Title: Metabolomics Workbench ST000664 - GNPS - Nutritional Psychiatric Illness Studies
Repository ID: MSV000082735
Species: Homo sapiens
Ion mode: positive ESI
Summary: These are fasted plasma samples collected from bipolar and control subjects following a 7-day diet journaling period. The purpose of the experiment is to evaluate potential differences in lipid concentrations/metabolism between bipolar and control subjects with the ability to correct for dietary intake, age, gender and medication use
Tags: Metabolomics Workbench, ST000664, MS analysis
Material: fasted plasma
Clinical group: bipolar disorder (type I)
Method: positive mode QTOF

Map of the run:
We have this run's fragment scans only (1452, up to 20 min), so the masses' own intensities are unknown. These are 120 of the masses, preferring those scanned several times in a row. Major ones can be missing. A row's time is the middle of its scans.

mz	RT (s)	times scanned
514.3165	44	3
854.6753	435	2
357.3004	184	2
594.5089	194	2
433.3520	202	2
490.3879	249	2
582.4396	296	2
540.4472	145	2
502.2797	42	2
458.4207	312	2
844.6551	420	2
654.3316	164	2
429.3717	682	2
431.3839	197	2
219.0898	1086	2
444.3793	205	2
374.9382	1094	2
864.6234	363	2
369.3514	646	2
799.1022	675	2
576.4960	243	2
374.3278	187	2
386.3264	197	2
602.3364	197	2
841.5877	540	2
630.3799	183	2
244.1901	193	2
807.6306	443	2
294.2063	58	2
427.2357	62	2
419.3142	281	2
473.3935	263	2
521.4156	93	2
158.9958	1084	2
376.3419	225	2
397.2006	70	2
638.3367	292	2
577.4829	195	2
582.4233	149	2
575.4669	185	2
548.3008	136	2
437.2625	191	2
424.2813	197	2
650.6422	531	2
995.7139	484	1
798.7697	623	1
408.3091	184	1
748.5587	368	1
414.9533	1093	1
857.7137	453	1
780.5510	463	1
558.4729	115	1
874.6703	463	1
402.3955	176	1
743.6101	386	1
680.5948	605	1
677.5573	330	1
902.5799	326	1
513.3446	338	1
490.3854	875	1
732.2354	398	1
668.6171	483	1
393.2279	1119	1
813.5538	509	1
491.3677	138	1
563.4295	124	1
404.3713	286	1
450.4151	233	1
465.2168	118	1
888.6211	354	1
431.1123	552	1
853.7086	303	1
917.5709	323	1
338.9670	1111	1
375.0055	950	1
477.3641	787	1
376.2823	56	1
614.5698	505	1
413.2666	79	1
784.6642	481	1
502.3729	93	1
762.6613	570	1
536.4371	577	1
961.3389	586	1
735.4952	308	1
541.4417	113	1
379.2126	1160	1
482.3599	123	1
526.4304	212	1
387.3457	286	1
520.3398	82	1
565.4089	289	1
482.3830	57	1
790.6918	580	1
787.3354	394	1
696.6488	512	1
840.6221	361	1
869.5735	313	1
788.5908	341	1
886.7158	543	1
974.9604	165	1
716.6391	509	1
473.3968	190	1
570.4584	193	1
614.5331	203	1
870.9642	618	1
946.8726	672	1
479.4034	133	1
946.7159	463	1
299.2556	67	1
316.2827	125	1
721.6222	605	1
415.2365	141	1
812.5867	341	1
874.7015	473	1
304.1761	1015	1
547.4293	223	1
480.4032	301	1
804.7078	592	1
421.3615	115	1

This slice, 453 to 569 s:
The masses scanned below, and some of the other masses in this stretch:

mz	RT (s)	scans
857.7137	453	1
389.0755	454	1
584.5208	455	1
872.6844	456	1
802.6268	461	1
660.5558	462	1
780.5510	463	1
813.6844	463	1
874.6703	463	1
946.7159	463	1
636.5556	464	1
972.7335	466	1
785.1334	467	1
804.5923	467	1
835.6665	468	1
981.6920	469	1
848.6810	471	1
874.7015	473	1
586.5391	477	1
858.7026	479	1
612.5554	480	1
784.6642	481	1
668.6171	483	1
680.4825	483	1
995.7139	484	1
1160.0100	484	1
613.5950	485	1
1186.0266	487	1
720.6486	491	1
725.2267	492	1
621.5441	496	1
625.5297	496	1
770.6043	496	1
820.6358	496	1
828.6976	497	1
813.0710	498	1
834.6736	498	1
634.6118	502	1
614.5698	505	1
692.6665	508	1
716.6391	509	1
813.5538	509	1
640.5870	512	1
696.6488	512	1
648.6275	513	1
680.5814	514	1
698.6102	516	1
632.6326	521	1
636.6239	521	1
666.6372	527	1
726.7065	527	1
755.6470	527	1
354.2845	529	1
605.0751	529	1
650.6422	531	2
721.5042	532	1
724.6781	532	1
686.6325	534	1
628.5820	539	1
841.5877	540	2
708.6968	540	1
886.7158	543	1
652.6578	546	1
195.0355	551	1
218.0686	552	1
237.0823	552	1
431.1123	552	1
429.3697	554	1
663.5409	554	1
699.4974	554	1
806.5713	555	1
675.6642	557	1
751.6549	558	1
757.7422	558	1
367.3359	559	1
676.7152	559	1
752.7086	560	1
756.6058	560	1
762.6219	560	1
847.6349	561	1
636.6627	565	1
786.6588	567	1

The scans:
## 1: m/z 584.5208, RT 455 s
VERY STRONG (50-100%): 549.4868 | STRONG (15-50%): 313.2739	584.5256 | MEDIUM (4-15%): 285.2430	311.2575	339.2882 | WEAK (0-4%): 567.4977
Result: Likely formula C35H66O5 ([M+NH4]+, ion C35H70NO5+). Likely class: Glycerolipids.
Peak formulas, by exact mass:
- 285.2430 C17H33O3+
- 311.2575 C19H35O3+
- 313.2739 C19H37O3+
- 339.2882 C21H39O3+
- 549.4868 C35H65O4+
- 584.5256 C35H70NO5+ (precursor)

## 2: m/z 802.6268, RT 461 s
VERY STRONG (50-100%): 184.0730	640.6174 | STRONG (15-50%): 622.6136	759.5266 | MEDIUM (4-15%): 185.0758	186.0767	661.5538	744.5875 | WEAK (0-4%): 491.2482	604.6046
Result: Level 3: PC 37:1 | C45H88NO8P | [M+H]+.
Peak formulas, by exact mass:
- 184.0730 C5H15NO4P+
- 622.6136 C40H80NO3+
- 661.5538 C38H78O6P+
- 744.5875 C42H83NO7P+

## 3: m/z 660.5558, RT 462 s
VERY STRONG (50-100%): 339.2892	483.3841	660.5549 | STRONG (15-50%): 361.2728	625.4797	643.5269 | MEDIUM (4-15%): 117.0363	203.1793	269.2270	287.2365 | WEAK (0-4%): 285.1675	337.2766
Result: Tentative composition C41H74NO5+.
Peak formulas, by exact mass:
- 203.1793 C15H23+
- 269.2270 C20H29+
- 287.2365 C20H31O+
- 339.2892 C21H39O3+
- 361.2728 C23H37O3+
- 643.5269 C41H71O5+
- 660.5549 C41H74NO5+ (precursor)

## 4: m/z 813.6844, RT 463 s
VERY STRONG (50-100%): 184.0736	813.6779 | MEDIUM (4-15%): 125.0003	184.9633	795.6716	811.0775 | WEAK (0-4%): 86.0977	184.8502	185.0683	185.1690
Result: SM 42:2;O2, C47H93N2O6P, [M+H]+; sphingomyelin by its class-specific fragments.
Peak formulas, by exact mass:
- 125.0003 C2H6O4P+
- 184.0736 C5H15NO4P+
- 795.6716 C47H92N2O5P+
- 813.6779 C47H94N2O6P+ (precursor)

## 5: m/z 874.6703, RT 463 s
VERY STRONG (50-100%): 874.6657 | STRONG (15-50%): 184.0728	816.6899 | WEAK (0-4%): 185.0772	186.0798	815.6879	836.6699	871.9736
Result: ether phosphatidylcholine; PC O-44:7; C52H92NO7P; [M+H]+.
Peak formulas, by exact mass:
- 184.0728 C5H15NO4P+
- 874.6657 C52H93NO7P+ (precursor)

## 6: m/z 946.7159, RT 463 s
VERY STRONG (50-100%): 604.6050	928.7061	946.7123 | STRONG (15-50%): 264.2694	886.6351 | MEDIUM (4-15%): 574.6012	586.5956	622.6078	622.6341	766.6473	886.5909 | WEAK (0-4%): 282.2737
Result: Level 3: C52H99NO13 | [M+H]+ | Hex2Cer 18:1;O2/22:0 or isomer. Belongs to dihexosylceramide.
Peak formulas, by exact mass:
- 264.2694 C18H34N+
- 586.5956 C40H76NO+
- 604.6050 C40H78NO2+
- 928.7061 C52H98NO12+
- 946.7123 C52H100NO13+ (precursor)

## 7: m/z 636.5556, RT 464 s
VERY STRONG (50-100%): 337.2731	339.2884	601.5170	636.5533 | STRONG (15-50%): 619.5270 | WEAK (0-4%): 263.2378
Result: Lipid: DG 18:1_18:2 (C39H70O5, [M+NH4]+).
Peak formulas, by exact mass:
- 337.2731 C21H37O3+
- 339.2884 C21H39O3+
- 601.5170 C39H69O4+
- 619.5270 C39H71O5+
- 636.5533 C39H74NO5+ (precursor)

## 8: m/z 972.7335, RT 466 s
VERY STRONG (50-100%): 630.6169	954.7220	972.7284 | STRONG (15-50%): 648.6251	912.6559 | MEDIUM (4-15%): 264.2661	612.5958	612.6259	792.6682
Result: C54H101NO13, [M+H]+: Hex2Cer 42:2;O2 or an isomer (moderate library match). (dihexosylceramide).
Peak formulas, by exact mass:
- 612.5958 C38H78NO4+
- 954.7220 C54H100NO12+
- 972.7284 C54H102NO13+ (precursor)

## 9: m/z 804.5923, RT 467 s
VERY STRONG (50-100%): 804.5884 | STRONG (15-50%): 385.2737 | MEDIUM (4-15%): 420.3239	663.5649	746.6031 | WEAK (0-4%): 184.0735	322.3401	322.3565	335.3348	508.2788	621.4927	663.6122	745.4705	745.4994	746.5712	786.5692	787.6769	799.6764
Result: Ion formula C47H83NO7P+; adduct and structure open. Likely class: Glycerophospholipids.
Peak formulas, by exact mass:
- 184.0735 C5H15NO4P+
- 420.3239 C22H47NO4P+
- 804.5884 C47H83NO7P+ (precursor)

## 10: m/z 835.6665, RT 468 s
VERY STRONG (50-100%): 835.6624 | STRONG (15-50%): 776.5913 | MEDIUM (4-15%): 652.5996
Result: Elutes with scan 4, and the two masses fit one molecule, C47H93N2O6P, as [M+H]+ there and [M+Na]+ here. [M+Na]+ of SM 42:2;O2, C47H93N2O6P.
Peak formulas, by exact mass:
- 776.5913 C44H84NNaO6P+
- 835.6624 C47H93N2NaO6P+ (precursor)

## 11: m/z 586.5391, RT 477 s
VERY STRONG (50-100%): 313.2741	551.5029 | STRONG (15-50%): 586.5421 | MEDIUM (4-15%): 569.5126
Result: [M+NH4]+ of DG 16:0_16:0, C35H68O5 (rule-based lipid annotation).
Peak formulas, by exact mass:
- 313.2741 C19H37O3+
- 551.5029 C35H67O4+
- 569.5126 C35H69O5+
- 586.5421 C35H72NO5+ (precursor)

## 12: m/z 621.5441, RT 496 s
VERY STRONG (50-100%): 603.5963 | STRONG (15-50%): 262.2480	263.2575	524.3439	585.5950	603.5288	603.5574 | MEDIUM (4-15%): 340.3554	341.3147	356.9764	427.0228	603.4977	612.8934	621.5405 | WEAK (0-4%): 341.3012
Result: Tentative composition C39H73O5+. This scan alone may not settle the call. Some main peaks are unassigned, so the spectrum may be mixed.

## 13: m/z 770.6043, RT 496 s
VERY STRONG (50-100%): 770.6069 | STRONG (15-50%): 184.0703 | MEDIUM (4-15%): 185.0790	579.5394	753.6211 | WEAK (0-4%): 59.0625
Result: Tentative composition C44H85NO7P+.

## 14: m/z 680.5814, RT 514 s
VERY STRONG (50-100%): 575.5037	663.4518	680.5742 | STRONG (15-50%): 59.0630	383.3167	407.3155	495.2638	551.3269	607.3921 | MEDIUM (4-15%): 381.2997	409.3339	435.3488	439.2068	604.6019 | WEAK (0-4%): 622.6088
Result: Ion formula C41H78NO6+; adduct and structure open.

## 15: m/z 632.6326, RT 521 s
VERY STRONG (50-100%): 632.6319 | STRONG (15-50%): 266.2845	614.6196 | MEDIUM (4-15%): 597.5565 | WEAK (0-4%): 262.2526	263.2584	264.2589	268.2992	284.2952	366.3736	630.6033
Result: Tentative composition C42H82NO2+. This ion alone may not settle the call.

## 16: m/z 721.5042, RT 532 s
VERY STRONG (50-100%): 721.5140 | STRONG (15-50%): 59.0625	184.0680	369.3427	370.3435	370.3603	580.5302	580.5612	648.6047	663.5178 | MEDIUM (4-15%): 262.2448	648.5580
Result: Tentative composition C44H70N2O4P+. This ion alone may not settle the call.

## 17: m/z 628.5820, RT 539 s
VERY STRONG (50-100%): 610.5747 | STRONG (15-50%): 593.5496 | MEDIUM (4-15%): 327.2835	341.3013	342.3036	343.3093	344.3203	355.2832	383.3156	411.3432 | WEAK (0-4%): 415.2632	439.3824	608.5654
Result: Neutral losses: H2O to 610.5747, H2O + NH3 to 593.5496. No formula scored well. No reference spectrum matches.

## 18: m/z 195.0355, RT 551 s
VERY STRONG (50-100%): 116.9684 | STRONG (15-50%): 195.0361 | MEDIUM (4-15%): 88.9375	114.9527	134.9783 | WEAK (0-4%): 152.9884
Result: Reads as inorganic or metal-containing ion.

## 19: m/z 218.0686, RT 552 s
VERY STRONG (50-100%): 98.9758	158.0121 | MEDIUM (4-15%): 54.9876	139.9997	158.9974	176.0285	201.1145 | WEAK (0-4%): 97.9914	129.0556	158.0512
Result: Probably not a sample metabolite as such: calcium adduct ion, CaC7H16NO4+.

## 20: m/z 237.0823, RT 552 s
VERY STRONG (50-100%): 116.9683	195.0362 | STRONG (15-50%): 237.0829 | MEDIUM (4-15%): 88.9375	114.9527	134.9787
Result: Reads as inorganic or metal-containing ion.

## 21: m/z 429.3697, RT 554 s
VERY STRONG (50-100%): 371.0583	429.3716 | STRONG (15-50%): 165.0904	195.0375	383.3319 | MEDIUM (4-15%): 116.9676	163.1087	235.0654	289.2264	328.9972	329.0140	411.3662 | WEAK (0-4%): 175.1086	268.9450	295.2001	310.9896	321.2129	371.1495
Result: Tentative composition C29H49O2+. This scan alone may not settle the call.

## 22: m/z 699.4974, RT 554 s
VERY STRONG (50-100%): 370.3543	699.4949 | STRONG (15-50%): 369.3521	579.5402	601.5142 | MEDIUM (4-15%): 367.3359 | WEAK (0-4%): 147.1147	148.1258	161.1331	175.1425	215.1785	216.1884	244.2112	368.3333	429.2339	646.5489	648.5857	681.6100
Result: Tentative composition C37H73NaO8P+. This scan alone may not settle the call.

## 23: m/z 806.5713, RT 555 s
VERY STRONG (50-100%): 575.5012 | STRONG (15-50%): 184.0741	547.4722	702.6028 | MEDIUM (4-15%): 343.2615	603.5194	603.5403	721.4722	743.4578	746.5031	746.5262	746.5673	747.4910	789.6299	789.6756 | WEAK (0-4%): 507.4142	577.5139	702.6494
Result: Tentatively the lipid PC 38:6 (C46H80NO8P, [M+H]+).
Peak formulas, by exact mass:
- 184.0741 C5H15NO4P+
- 547.4722 C35H63O4+
- 575.5012 C37H67O4+
- 702.6028 C44H80NO5+

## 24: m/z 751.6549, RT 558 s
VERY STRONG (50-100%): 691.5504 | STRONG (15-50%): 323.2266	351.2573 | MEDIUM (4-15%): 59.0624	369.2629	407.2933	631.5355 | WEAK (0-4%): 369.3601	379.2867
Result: Ion formula C45H87N2O6+; adduct and structure open. This ion alone may not settle the call.

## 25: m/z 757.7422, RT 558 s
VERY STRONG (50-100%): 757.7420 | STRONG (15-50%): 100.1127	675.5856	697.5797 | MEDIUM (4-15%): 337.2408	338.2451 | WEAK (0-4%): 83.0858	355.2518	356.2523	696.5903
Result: By mass alone: 100.1127 C6H14N+, 83.0858 C6H11+. No formula scored well. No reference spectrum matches.

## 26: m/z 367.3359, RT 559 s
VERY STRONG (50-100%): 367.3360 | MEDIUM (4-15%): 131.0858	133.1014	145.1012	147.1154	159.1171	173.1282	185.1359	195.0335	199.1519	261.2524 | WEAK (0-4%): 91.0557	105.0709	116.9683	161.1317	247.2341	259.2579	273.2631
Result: Tentative composition C27H43+.

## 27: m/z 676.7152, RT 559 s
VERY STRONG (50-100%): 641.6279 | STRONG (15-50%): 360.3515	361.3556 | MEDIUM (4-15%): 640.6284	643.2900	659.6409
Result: Reads as inorganic or metal-containing ion.

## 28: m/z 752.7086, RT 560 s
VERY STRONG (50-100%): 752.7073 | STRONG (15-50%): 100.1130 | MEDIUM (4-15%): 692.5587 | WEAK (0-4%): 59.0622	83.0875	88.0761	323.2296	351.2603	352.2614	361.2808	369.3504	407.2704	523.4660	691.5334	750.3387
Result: By mass alone: 100.1130 C6H14N+, 88.0761 C4H10NO+. No formula scored well. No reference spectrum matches.

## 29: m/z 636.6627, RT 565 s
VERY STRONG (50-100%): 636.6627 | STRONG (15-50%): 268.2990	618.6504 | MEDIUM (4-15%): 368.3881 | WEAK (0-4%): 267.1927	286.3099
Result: Ion formula C42H86NO2+; adduct and structure open.
Peak formulas, by exact mass:
- 268.2990 C18H38N+
- 286.3099 C18H40NO+
- 368.3881 C24H50NO+
- 636.6627 C42H86NO2+ (precursor)

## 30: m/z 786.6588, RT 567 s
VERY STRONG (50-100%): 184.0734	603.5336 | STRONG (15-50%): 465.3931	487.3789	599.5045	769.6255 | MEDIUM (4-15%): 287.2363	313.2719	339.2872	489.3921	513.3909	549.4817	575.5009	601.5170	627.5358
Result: triacylglycerol; TG 46:5; C49H84O6; [M+NH4]+.
Peak formulas, by exact mass:
- 287.2363 C20H31O+
- 465.3931 C29H53O4+
- 487.3789 C31H51O4+
- 489.3921 C31H53O4+
- 575.5009 C37H67O4+
- 599.5045 C39H67O4+
- 601.5170 C39H69O4+
- 603.5336 C39H71O4+
- 627.5358 C41H71O4+

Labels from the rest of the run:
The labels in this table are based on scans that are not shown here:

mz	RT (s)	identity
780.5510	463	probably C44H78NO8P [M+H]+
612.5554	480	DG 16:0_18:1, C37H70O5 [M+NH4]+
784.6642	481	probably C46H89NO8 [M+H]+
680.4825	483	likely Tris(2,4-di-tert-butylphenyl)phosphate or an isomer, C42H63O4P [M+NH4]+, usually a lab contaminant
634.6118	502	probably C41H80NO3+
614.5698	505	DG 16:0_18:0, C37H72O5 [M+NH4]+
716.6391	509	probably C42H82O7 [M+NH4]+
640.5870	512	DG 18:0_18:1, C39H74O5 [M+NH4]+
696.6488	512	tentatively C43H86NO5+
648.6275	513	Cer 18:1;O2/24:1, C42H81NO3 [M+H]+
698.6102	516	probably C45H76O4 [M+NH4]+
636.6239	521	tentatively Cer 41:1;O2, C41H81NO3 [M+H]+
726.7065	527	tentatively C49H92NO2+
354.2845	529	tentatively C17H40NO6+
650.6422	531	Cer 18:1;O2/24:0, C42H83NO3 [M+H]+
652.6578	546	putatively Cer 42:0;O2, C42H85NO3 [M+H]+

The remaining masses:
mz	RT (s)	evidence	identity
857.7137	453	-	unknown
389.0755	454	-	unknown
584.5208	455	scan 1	probably C35H66O5 [M+NH4]+
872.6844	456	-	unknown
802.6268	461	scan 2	PC 37:1, C45H88NO8P [M+H]+
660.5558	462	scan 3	tentatively C41H74NO5+
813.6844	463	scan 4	SM 42:2;O2, C47H93N2O6P [M+H]+
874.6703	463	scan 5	PC O-44:7, C52H92NO7P [M+H]+
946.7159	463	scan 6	tentatively Hex2Cer 18:1;O2/22:0 or an isomer, C52H99NO13 [M+H]+
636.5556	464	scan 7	DG 18:1_18:2, C39H70O5 [M+NH4]+
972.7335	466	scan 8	tentatively Hex2Cer 42:2;O2 or an isomer, C54H101NO13 [M+H]+
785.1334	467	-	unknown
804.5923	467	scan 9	C47H83NO7P+
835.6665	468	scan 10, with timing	probably [M+Na]+ of the molecule that gives 813.6844 (SM 42:2;O2)
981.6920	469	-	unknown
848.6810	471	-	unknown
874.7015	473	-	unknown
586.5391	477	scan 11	DG 16:0_16:0, C35H68O5 [M+NH4]+
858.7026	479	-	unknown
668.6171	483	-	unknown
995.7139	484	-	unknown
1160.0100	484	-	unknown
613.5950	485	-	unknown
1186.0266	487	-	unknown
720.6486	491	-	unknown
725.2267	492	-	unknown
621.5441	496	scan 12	tentatively C39H73O5+ (the spectrum may be mixed)
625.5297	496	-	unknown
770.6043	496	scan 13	tentatively C44H85NO7P+
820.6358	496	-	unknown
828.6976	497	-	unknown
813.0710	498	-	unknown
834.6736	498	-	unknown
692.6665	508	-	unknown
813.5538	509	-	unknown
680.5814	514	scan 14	probably C41H78NO6+
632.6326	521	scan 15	tentatively C42H82NO2+
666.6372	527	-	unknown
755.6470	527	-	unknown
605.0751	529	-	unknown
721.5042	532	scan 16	tentatively C44H70N2O4P+
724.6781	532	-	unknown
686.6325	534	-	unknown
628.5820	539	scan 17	unknown
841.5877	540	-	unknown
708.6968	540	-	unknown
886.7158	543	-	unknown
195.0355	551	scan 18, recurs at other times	probably an inorganic or metal-containing ion (perhaps background, or a peak's tail)
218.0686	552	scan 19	probably a calcium adduct ion
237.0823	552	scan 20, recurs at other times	probably an inorganic or metal-containing ion (perhaps background, or a peak's tail)
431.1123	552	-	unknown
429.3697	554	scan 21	tentatively C29H49O2+
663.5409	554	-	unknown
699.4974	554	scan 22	tentatively C37H73NaO8P+
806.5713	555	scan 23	tentatively PC 38:6, C46H80NO8P [M+H]+
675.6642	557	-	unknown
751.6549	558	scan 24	probably C45H87N2O6+
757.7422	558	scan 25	unknown
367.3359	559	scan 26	tentatively C27H43+
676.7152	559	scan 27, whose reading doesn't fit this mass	unknown
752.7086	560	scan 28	unknown
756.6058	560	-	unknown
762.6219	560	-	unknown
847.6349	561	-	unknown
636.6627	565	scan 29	C42H86NO2+
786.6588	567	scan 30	TG 46:5, C49H84O6 [M+NH4]+

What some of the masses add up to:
- At 463 s, 2 masses probably come from one molecule, SM 42:2;O2 (C47H93N2O6P): 813.6844 [M+H]+ and 835.6665 [M+Na]+.